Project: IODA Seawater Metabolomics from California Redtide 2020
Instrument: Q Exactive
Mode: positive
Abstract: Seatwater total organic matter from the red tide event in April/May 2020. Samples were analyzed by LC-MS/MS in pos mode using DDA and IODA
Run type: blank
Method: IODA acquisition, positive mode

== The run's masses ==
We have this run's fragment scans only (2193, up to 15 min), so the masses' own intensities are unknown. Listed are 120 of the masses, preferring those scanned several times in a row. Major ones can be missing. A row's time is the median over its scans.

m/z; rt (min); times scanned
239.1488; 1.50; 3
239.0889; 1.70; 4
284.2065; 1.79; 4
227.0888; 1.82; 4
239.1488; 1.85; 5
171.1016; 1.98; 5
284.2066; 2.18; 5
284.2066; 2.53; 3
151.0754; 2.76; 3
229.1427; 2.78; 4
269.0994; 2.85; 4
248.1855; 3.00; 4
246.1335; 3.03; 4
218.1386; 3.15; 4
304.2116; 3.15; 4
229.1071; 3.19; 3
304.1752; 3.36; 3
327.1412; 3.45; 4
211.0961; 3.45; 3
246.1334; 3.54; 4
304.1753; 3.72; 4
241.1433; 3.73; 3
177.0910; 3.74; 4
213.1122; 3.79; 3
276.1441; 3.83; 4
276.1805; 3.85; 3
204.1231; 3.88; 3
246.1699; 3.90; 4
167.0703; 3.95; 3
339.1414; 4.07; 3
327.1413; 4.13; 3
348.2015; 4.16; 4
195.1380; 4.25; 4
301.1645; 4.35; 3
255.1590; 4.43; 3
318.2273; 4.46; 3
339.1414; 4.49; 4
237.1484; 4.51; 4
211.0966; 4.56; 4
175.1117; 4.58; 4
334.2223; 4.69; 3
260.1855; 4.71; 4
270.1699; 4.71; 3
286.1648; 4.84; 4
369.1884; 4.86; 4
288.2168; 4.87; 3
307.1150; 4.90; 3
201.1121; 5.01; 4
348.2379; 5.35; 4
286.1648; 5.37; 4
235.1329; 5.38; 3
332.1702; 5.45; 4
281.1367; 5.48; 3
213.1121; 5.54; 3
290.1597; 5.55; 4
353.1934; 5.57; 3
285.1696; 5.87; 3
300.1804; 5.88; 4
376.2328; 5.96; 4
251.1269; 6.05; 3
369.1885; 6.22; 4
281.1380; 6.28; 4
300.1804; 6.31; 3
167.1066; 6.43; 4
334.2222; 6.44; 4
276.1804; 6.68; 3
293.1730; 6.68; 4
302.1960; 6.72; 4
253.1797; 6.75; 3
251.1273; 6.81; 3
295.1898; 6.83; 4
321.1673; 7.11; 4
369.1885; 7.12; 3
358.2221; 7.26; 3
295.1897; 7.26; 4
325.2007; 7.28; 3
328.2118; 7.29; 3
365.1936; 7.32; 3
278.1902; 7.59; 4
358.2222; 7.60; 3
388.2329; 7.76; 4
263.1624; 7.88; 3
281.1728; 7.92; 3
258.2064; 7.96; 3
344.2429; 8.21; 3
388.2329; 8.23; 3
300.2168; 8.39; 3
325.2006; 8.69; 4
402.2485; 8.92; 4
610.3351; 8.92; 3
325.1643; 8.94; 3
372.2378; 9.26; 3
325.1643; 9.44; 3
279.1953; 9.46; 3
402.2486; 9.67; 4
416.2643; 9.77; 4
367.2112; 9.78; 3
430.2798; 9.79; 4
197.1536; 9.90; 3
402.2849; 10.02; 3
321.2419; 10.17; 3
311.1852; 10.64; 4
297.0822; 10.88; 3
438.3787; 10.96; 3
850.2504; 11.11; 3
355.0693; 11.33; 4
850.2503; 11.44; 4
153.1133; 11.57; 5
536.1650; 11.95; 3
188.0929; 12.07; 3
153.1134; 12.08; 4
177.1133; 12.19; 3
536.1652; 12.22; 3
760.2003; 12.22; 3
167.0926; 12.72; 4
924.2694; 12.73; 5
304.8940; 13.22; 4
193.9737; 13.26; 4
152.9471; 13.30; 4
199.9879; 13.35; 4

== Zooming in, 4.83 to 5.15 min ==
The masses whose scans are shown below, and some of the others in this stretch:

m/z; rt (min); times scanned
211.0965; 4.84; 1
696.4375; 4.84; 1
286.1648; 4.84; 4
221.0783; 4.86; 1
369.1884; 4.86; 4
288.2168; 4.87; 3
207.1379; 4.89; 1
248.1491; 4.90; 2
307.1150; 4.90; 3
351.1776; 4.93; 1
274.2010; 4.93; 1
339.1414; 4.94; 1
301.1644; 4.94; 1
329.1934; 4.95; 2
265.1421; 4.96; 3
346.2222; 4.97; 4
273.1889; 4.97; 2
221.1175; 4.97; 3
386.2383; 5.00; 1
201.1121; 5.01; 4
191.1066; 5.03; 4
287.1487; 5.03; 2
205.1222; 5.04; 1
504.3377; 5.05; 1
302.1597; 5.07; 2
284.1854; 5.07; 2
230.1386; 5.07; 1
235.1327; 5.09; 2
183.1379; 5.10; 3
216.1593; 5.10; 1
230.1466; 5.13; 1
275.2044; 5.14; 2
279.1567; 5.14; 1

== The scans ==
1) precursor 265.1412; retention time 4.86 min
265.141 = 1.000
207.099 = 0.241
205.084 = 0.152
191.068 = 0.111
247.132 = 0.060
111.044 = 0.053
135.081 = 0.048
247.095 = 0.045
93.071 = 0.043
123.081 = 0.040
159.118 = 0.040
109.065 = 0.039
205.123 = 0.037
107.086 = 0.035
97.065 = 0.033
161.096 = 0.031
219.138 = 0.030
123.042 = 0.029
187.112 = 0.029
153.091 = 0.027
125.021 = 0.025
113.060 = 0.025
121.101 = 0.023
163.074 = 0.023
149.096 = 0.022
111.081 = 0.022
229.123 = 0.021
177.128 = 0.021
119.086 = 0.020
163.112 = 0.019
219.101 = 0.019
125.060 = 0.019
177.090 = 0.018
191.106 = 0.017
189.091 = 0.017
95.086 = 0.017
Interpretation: C13H22NaO4+; most likely C13H22O4 as [M+Na]+. No structure assigned. Confidence 0.78.
Fragment ions: 93.071 C7H9+ | 95.086 C7H11+ | 97.065 C6H9O+ | 107.086 C8H11+ | 109.065 C7H9O+ | 111.044 C6H7O2+ | 111.081 C7H11O+ | 113.060 C6H9O2+ | 119.086 C9H11+ | 123.042 C5H8NaO2+ | 125.021 C4H6NaO3+ | 125.060 C7H9O2+ | 135.081 C9H11O+ | 149.096 C10H13O+ | 153.091 C9H13O2+ | 159.118 C12H15+ | 161.096 C11H13O+ | 163.074 C8H12NaO2+ | 163.112 C11H15O+ | 177.090 C11H13O2+ | 177.128 C12H17O+ | 187.112 C13H15O+ | 191.068 C9H12NaO3+ (C4H10O lost) | 191.106 C12H15O2+ | 205.084 C10H14NaO3+ (C3H8O lost) | 205.123 C13H17O2+ | 207.099 C10H16NaO3+ (C3H6O lost) | 219.101 C11H16NaO3+ (C2H6O lost) | 247.132 C13H20NaO3+ (H2O lost) | 265.141 precursor

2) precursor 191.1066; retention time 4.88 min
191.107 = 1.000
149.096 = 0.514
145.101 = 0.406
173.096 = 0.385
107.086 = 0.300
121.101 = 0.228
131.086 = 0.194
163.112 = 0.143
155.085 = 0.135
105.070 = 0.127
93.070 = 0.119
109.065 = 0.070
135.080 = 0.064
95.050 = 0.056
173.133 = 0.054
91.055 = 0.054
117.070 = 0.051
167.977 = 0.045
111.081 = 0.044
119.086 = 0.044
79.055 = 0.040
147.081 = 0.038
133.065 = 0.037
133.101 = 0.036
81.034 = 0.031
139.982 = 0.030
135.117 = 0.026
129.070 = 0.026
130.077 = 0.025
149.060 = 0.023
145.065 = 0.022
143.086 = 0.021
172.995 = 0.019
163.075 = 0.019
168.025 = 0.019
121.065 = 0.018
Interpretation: Ion formula C12H15O2+; adduct and structure open. Confidence 1.00.
Fragment ions: 79.055 C6H7+ | 81.034 C5H5O+ | 91.055 C7H7+ | 93.070 C7H9+ (C5H6O2 lost) | 95.050 C6H7O+ (C6H8O lost) | 105.070 C8H9+ (C4H6O2 lost) | 107.086 C8H11+ (C4H4O2 lost) | 109.065 C7H9O+ (C5H6O lost) | 111.081 C7H11O+ (C5H4O lost) | 117.070 C9H9+ (C3H6O2 lost) | 119.086 C9H11+ (C3H4O2 lost) | 129.070 C10H9+ (C2H6O2 lost) | 131.086 C10H11+ (C2H4O2 lost) | 133.065 C9H9O+ (C3H6O lost) | 133.101 C10H13+ (C2H2O2 lost) | 135.080 C9H11O+ (C3H4O lost) | 135.117 C10H15+ (C2O2 lost) | 143.086 C11H11+ (CH4O2 lost) | 145.065 C10H9O+ (C2H6O lost) | 145.101 C11H13+ (CH2O2 lost) | 147.081 C10H11O+ (C2H4O lost) | 149.060 C9H9O2+ (C3H6 lost) | 149.096 C10H13O+ (C2H2O lost) | 155.085 C12H11+ (2 H2O lost) | 163.112 C11H15O+ (CO lost) | 173.096 C12H13O+ (H2O lost) | 191.107 precursor

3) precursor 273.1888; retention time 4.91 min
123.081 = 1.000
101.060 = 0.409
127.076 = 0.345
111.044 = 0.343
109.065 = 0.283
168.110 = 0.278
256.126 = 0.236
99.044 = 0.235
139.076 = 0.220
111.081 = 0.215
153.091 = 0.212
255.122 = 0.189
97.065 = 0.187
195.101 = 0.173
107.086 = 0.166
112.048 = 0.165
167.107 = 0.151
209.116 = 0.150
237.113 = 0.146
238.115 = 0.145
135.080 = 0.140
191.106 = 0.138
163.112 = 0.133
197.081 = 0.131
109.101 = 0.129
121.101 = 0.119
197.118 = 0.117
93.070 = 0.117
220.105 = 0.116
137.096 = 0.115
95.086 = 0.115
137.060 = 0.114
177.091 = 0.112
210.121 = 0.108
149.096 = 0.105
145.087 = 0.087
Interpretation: By mass alone: 109.101 C8H13+, 95.086 C7H11+. Tentative formulas, best first: C15H29O2S+, score 0.11. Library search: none.

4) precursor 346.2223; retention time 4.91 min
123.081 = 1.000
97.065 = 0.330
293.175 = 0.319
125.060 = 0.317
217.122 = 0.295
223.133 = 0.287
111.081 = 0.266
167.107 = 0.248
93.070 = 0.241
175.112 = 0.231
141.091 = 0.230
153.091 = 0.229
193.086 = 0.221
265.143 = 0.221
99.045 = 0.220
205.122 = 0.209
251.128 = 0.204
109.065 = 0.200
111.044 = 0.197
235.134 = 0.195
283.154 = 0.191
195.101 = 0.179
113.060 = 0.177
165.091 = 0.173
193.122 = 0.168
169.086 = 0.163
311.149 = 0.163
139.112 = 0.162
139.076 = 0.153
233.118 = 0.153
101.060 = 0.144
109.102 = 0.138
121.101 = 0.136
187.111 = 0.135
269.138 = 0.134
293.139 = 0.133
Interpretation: C17H32NO6+; most likely C17H28O6 as [M+NH4]+. No structure assigned. Confidence 0.85.
Fragment ions: 93.070 C7H9+ | 97.065 C6H9O+ | 99.045 C5H7O2+ | 101.060 C5H9O2+ | 109.065 C7H9O+ | 109.102 C8H13+ | 111.044 C6H7O2+ | 111.081 C7H11O+ | 113.060 C6H9O2+ | 125.060 C7H9O2+ | 139.076 C8H11O2+ | 139.112 C9H15O+ | 141.091 C8H13O2+ | 153.091 C9H13O2+ | 165.091 C10H13O2+ | 167.107 C10H15O2+ | 169.086 C9H13O3+ | 175.112 C12H15O+ | 187.111 C13H15O+ | 217.122 C14H17O2+ | 233.118 C14H17O3+ | 235.134 C14H19O3+ | 251.128 C14H19O4+ | 269.138 C14H21O5+ | 283.154 C15H23O5+ | 293.175 C17H25O4+ (2 H2O + NH3 lost)

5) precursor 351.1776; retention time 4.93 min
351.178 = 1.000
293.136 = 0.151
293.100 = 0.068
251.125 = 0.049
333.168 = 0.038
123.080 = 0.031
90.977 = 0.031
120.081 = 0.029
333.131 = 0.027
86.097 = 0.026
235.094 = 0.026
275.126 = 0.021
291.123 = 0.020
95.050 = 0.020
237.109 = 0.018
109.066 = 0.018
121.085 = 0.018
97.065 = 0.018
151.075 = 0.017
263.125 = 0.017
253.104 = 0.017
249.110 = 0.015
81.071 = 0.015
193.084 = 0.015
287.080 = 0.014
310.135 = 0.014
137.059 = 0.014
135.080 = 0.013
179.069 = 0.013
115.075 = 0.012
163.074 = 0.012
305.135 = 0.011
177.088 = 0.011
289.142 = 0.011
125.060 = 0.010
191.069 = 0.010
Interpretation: Precursor loses H2O to 333.168. By mass alone: 120.081 C8H10N+, 109.066 C7H9O+, 86.097 C5H12N+, 81.071 C6H9+. Often a marker: 120.081 (phenylalanine immonium), 86.097 (leucine or isoleucine immonium); isomers are possible. Tentative formulas, best first: C15H31N2O3S2+, score 0.31. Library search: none.

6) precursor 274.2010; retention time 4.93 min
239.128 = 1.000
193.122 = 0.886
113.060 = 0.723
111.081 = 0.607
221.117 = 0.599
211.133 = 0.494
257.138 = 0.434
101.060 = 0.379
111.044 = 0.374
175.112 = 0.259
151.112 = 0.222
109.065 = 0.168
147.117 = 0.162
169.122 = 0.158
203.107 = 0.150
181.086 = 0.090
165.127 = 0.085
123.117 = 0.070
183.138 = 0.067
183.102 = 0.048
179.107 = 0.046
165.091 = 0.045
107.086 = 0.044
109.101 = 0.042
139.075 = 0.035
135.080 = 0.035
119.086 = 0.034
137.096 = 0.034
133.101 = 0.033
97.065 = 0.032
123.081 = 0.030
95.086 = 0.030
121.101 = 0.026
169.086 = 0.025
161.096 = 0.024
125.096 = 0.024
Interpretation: C14H28NO4+; most likely C14H24O4 as [M+NH4]+. No structure assigned. Confidence 0.85.
Fragment ions: 101.060 C5H9O2+ | 107.086 C8H11+ | 109.065 C7H9O+ | 109.101 C8H13+ | 111.044 C6H7O2+ | 111.081 C7H11O+ | 113.060 C6H9O2+ | 123.117 C9H15+ | 147.117 C11H15+ | 165.127 C11H17O+ | 169.122 C10H17O2+ | 175.112 C12H15O+ | 179.107 C11H15O2+ | 183.138 C11H19O2+ (C3H9NO2 lost) | 193.122 C12H17O2+ | 211.133 C12H19O3+

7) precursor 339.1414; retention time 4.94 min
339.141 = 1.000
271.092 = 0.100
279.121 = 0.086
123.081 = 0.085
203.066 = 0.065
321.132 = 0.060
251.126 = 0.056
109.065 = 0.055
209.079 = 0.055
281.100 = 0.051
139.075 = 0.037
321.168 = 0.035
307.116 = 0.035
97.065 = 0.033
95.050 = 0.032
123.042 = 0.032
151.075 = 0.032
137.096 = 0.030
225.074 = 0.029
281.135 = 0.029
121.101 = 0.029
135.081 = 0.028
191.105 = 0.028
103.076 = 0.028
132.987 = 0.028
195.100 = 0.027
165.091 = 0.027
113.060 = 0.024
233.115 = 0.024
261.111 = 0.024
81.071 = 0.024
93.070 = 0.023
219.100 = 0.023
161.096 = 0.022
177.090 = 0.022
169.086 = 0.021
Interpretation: Ion formula probably C15H24NaO7+. Confidence 0.57.
Fragment ions: 81.071 C6H9+ | 93.070 C7H9+ | 95.050 C6H7O+ | 97.065 C6H9O+ | 103.076 C5H11O2+ | 109.065 C7H9O+ | 113.060 C6H9O2+ | 123.042 C5H8NaO2+ | 135.081 C9H11O+ | 139.075 C8H11O2+ | 151.075 C9H11O2+ | 161.096 C11H13O+ | 165.091 C10H13O2+ | 169.086 C9H13O3+ | 177.090 C9H14NaO2+ | 191.105 C10H16NaO2+ | 195.100 C9H16NaO3+ | 209.079 C9H14NaO4+ | 219.100 C11H16NaO3+ | 225.074 C9H14NaO5+ | 233.115 C12H18NaO3+ | 251.126 C12H20NaO4+ (C3H4O3 lost) | 261.111 C13H18NaO4+ (C2H6O3 lost) | 279.121 C13H20NaO5+ (C2H4O2 lost) | 281.100 C12H18NaO6+ (C3H6O lost) | 307.116 C14H20NaO6+ (CH4O lost) | 321.132 C15H22NaO6+ (H2O lost) | 339.141 precursor

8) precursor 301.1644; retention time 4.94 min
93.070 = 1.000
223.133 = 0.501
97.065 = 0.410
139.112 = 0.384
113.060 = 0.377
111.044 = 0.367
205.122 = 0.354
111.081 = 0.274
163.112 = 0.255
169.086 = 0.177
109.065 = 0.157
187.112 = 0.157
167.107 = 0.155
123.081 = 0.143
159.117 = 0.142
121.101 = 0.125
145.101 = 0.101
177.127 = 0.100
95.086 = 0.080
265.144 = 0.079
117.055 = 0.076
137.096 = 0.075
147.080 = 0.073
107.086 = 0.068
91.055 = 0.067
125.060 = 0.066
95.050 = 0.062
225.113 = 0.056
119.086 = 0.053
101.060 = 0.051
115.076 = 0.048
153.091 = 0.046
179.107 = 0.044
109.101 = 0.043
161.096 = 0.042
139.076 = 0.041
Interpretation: Ion formula C15H25O6+; adduct and structure open. Confidence 1.00.
Fragment ions: 91.055 C7H7+ | 93.070 C7H9+ | 95.050 C6H7O+ | 95.086 C7H11+ | 97.065 C6H9O+ | 101.060 C5H9O2+ | 107.086 C8H11+ | 109.065 C7H9O+ | 109.101 C8H13+ | 111.044 C6H7O2+ | 111.081 C7H11O+ | 113.060 C6H9O2+ | 115.076 C6H11O2+ | 117.055 C5H9O3+ | 119.086 C9H11+ | 125.060 C7H9O2+ | 139.076 C8H11O2+ | 139.112 C9H15O+ | 145.101 C11H13+ | 147.080 C10H11O+ | 153.091 C9H13O2+ | 159.117 C12H15+ | 161.096 C11H13O+ | 163.112 C11H15O+ | 167.107 C10H15O2+ | 169.086 C9H13O3+ | 177.127 C12H17O+ | 179.107 C11H15O2+ | 187.112 C13H15O+ | 205.122 C13H17O2+ | 223.133 C13H19O3+ (C2H6O3 lost) | 225.113 C12H17O4+ (C3H8O2 lost) | 265.144 C15H21O4+ (2 H2O lost)

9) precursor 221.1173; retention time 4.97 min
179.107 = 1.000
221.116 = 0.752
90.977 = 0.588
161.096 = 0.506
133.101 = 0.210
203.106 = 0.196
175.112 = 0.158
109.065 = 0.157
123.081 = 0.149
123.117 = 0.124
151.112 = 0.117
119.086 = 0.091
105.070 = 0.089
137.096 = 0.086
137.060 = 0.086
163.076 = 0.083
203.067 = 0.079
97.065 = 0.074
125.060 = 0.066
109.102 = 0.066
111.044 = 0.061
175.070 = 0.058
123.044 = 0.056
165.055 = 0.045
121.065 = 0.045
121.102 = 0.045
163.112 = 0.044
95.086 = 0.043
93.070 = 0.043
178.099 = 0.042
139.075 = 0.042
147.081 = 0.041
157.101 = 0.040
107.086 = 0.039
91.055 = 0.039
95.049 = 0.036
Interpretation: Precursor loses C2H2O to 179.107, CH2O2 to 175.112, C2H4O2 to 161.096. By mass alone: 133.101 C10H13+, 123.117 C9H15+, 119.086 C9H11+, 109.102 C8H13+, 105.070 C8H9+. No confident formula. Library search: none.

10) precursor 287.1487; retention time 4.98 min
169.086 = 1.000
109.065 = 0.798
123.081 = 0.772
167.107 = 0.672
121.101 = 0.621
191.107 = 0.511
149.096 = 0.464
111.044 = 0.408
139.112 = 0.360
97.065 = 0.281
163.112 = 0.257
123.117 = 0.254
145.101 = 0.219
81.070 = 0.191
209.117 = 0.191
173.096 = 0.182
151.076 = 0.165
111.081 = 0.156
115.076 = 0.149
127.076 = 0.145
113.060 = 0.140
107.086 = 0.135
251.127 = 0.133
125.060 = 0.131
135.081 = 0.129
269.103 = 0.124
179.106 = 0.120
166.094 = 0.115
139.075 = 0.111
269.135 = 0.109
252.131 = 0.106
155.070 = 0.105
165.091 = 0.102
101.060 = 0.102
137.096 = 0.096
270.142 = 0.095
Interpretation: C14H23O6+; most likely C14H22O6 as [M+H]+. No structure assigned. Confidence 0.86.
Fragment ions: 81.070 C6H9+ | 97.065 C6H9O+ | 101.060 C5H9O2+ | 107.086 C8H11+ | 109.065 C7H9O+ | 111.044 C6H7O2+ | 111.081 C7H11O+ | 113.060 C6H9O2+ | 115.076 C6H11O2+ | 123.117 C9H15+ | 125.060 C7H9O2+ | 127.076 C7H11O2+ | 135.081 C9H11O+ | 139.075 C8H11O2+ | 139.112 C9H15O+ | 145.101 C11H13+ | 149.096 C10H13O+ | 151.076 C9H11O2+ | 155.070 C8H11O3+ | 163.112 C11H15O+ | 165.091 C10H13O2+ | 167.107 C10H15O2+ | 169.086 C9H13O3+ | 173.096 C12H13O+ | 179.106 C11H15O2+ | 191.107 C12H15O2+ | 209.117 C12H17O3+ (C2H6O3 lost) | 251.127 C14H19O4+ (2 H2O lost)

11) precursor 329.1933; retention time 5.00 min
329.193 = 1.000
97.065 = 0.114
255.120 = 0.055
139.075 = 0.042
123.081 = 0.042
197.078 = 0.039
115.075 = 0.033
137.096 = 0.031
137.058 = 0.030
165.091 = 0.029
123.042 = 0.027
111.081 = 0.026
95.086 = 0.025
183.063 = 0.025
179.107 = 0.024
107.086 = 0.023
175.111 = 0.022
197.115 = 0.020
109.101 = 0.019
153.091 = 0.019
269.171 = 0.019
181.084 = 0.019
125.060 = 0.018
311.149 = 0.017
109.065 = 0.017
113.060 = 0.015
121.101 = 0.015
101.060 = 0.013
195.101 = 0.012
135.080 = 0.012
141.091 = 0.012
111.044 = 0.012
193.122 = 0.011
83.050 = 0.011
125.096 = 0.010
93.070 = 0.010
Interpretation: By mass alone: 109.101 C8H13+, 107.086 C8H11+, 95.086 C7H11+, 93.070 C7H9+, 83.050 C5H7O+. No confident formula. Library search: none.

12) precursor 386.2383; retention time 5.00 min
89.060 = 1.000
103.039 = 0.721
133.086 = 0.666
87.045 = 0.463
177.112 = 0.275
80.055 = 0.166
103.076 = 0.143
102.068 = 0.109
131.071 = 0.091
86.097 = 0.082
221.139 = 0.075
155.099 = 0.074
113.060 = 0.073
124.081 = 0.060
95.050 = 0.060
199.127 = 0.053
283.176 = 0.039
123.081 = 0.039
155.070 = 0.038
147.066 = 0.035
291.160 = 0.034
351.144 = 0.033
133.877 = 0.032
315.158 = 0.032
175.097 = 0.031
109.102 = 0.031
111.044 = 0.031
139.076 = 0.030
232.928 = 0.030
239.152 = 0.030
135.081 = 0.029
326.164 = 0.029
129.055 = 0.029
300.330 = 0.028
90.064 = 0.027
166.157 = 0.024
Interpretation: C16H36NO9+; most likely C16H32O9 as [M+NH4]+. No structure assigned. Confidence 0.77.
Fragment ions: 87.045 C4H7O2+ | 89.060 C4H9O2+ | 95.050 C6H7O+ | 103.039 C4H7O3+ | 103.076 C5H11O2+ | 113.060 C6H9O2+ | 131.071 C6H11O3+ | 133.086 C6H13O3+ | 177.112 C8H17O4+ | 221.139 C10H21O5+

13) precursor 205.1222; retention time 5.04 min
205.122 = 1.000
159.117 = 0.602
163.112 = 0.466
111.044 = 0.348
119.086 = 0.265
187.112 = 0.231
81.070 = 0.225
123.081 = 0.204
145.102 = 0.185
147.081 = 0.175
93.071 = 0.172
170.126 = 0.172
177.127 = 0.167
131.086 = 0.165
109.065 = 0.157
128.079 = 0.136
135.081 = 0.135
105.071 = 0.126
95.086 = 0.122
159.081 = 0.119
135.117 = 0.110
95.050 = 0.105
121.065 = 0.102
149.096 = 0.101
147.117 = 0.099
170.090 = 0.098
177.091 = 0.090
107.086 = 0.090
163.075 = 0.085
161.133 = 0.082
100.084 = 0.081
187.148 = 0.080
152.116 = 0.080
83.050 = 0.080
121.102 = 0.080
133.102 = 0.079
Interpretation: Ion formula C13H17O2+; adduct and structure open. Confidence 1.00.
Fragment ions: 81.070 C6H9+ | 83.050 C5H7O+ | 93.071 C7H9+ | 95.050 C6H7O+ | 95.086 C7H11+ | 105.071 C8H9+ | 107.086 C8H11+ (C5H6O2 lost) | 109.065 C7H9O+ (C6H8O lost) | 111.044 C6H7O2+ (C7H10 lost) | 119.086 C9H11+ (C4H6O2 lost) | 121.065 C8H9O+ (C5H8O lost) | 131.086 C10H11+ (C3H6O2 lost) | 133.102 C10H13+ (C3H4O2 lost) | 135.081 C9H11O+ (C4H6O lost) | 135.117 C10H15+ (C3H2O2 lost) | 145.102 C11H13+ (C2H4O2 lost) | 147.081 C10H11O+ (C3H6O lost) | 147.117 C11H15+ (C2H2O2 lost) | 149.096 C10H13O+ (C3H4O lost) | 159.081 C11H11O+ (C2H6O lost) | 159.117 C12H15+ (CH2O2 lost) | 161.133 C12H17+ (CO2 lost) | 163.075 C10H11O2+ (C3H6 lost) | 163.112 C11H15O+ (C2H2O lost) | 177.091 C11H13O2+ (C2H4 lost) | 177.127 C12H17O+ (CO lost) | 187.112 C13H15O+ (H2O lost) | 205.122 precursor

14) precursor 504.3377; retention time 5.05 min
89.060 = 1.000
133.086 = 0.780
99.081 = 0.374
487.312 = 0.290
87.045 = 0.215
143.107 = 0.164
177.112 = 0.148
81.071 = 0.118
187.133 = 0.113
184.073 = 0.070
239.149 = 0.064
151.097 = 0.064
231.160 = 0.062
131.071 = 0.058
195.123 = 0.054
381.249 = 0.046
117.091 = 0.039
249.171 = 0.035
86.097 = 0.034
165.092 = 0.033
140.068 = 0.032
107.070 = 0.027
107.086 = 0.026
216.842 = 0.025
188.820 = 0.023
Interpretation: C22H50NO11+; most likely C22H46O11 as [M+NH4]+. No structure assigned. Confidence 0.99. Class: Organooxygen compounds.
Fragment ions: 81.071 C6H9+ | 87.045 C4H7O2+ | 89.060 C4H9O2+ | 99.081 C6H11O+ | 131.071 C6H11O3+ | 133.086 C6H13O3+ | 143.107 C8H15O2+ | 151.097 C6H15O4+ | 177.112 C8H17O4+ | 187.133 C10H19O3+ | 195.123 C8H19O5+ | 231.160 C12H23O4+ | 239.149 C10H23O6+ | 487.312 C22H47O11+ (NH3 lost)

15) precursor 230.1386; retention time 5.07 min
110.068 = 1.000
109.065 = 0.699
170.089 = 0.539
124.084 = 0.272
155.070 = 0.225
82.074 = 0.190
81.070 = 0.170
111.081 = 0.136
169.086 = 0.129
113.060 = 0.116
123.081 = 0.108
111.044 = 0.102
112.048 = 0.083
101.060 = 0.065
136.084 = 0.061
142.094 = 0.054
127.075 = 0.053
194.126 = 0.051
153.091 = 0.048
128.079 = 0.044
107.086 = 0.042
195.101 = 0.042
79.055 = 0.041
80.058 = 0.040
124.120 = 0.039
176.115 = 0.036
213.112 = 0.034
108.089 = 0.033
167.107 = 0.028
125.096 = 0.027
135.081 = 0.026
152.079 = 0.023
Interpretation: C11H20NO4+; most likely C11H16O4 as [M+NH4]+. No structure assigned. Much of the strong signal is not assigned to this ion.

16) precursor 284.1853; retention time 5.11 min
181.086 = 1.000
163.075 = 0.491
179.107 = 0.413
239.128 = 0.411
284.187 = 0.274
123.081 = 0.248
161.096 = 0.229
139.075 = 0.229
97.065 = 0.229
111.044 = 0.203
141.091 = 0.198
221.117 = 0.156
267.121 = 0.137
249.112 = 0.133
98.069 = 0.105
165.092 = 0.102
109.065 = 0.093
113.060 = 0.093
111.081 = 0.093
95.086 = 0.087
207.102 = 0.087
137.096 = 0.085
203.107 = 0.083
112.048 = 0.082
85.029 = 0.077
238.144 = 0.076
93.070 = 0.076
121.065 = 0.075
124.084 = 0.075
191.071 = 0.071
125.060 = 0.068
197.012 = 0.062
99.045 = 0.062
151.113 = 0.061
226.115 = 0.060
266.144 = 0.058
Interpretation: Ion formula probably C15H26NO4+. Confidence 0.86.
Fragment ions: 85.029 C4H5O2+ | 93.070 C7H9+ | 95.086 C7H11+ | 97.065 C6H9O+ | 99.045 C5H7O2+ | 109.065 C7H9O+ | 111.044 C6H7O2+ | 111.081 C7H11O+ | 113.060 C6H9O2+ | 121.065 C8H9O+ | 125.060 C7H9O2+ | 139.075 C8H11O2+ | 141.091 C8H13O2+ | 151.113 C10H15O+ | 165.092 C10H13O2+ | 179.107 C11H15O2+ | 181.086 C10H13O3+ | 203.107 C13H15O2+ | 207.102 C12H15O3+ | 221.117 C13H17O3+ | 238.144 C13H20NO3+ (C2H6O lost) | 239.128 C13H19O4+ (C2H7N lost) | 284.187 precursor

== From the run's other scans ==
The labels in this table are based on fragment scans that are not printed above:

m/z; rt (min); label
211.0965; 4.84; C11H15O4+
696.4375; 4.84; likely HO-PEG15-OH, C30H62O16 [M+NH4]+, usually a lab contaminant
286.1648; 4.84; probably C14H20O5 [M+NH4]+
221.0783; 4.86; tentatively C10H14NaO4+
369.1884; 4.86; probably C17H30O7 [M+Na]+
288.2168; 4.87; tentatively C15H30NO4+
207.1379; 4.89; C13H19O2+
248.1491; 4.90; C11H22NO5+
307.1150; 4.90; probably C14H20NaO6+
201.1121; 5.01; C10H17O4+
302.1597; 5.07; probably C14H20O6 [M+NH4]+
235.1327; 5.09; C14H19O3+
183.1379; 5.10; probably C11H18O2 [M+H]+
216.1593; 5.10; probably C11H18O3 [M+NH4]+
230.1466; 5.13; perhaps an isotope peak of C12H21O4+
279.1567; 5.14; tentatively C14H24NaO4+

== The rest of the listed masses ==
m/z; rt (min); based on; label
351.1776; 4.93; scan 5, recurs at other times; unknown (perhaps background, or a peak's tail)
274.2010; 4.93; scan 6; probably C14H24O4 [M+NH4]+
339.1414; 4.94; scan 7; tentatively C15H24NaO7+
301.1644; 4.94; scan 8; C15H25O6+
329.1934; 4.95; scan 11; unknown
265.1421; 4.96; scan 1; probably C13H22O4 [M+Na]+
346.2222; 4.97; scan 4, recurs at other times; probably C17H28O6 [M+NH4]+ (perhaps background, or a peak's tail)
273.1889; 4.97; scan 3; unknown
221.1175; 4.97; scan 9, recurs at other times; unknown (perhaps background, or a peak's tail)
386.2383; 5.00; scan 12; probably C16H32O9 [M+NH4]+
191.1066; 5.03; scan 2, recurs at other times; C12H15O2+ (perhaps background, or a peak's tail)
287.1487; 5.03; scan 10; probably C14H22O6 [M+H]+
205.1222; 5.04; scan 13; C13H17O2+
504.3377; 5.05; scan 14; probably C22H46O11 [M+NH4]+
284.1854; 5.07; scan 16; tentatively C15H26NO4+
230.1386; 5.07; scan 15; probably C11H16O4 [M+NH4]+ (the spectrum may be mixed)
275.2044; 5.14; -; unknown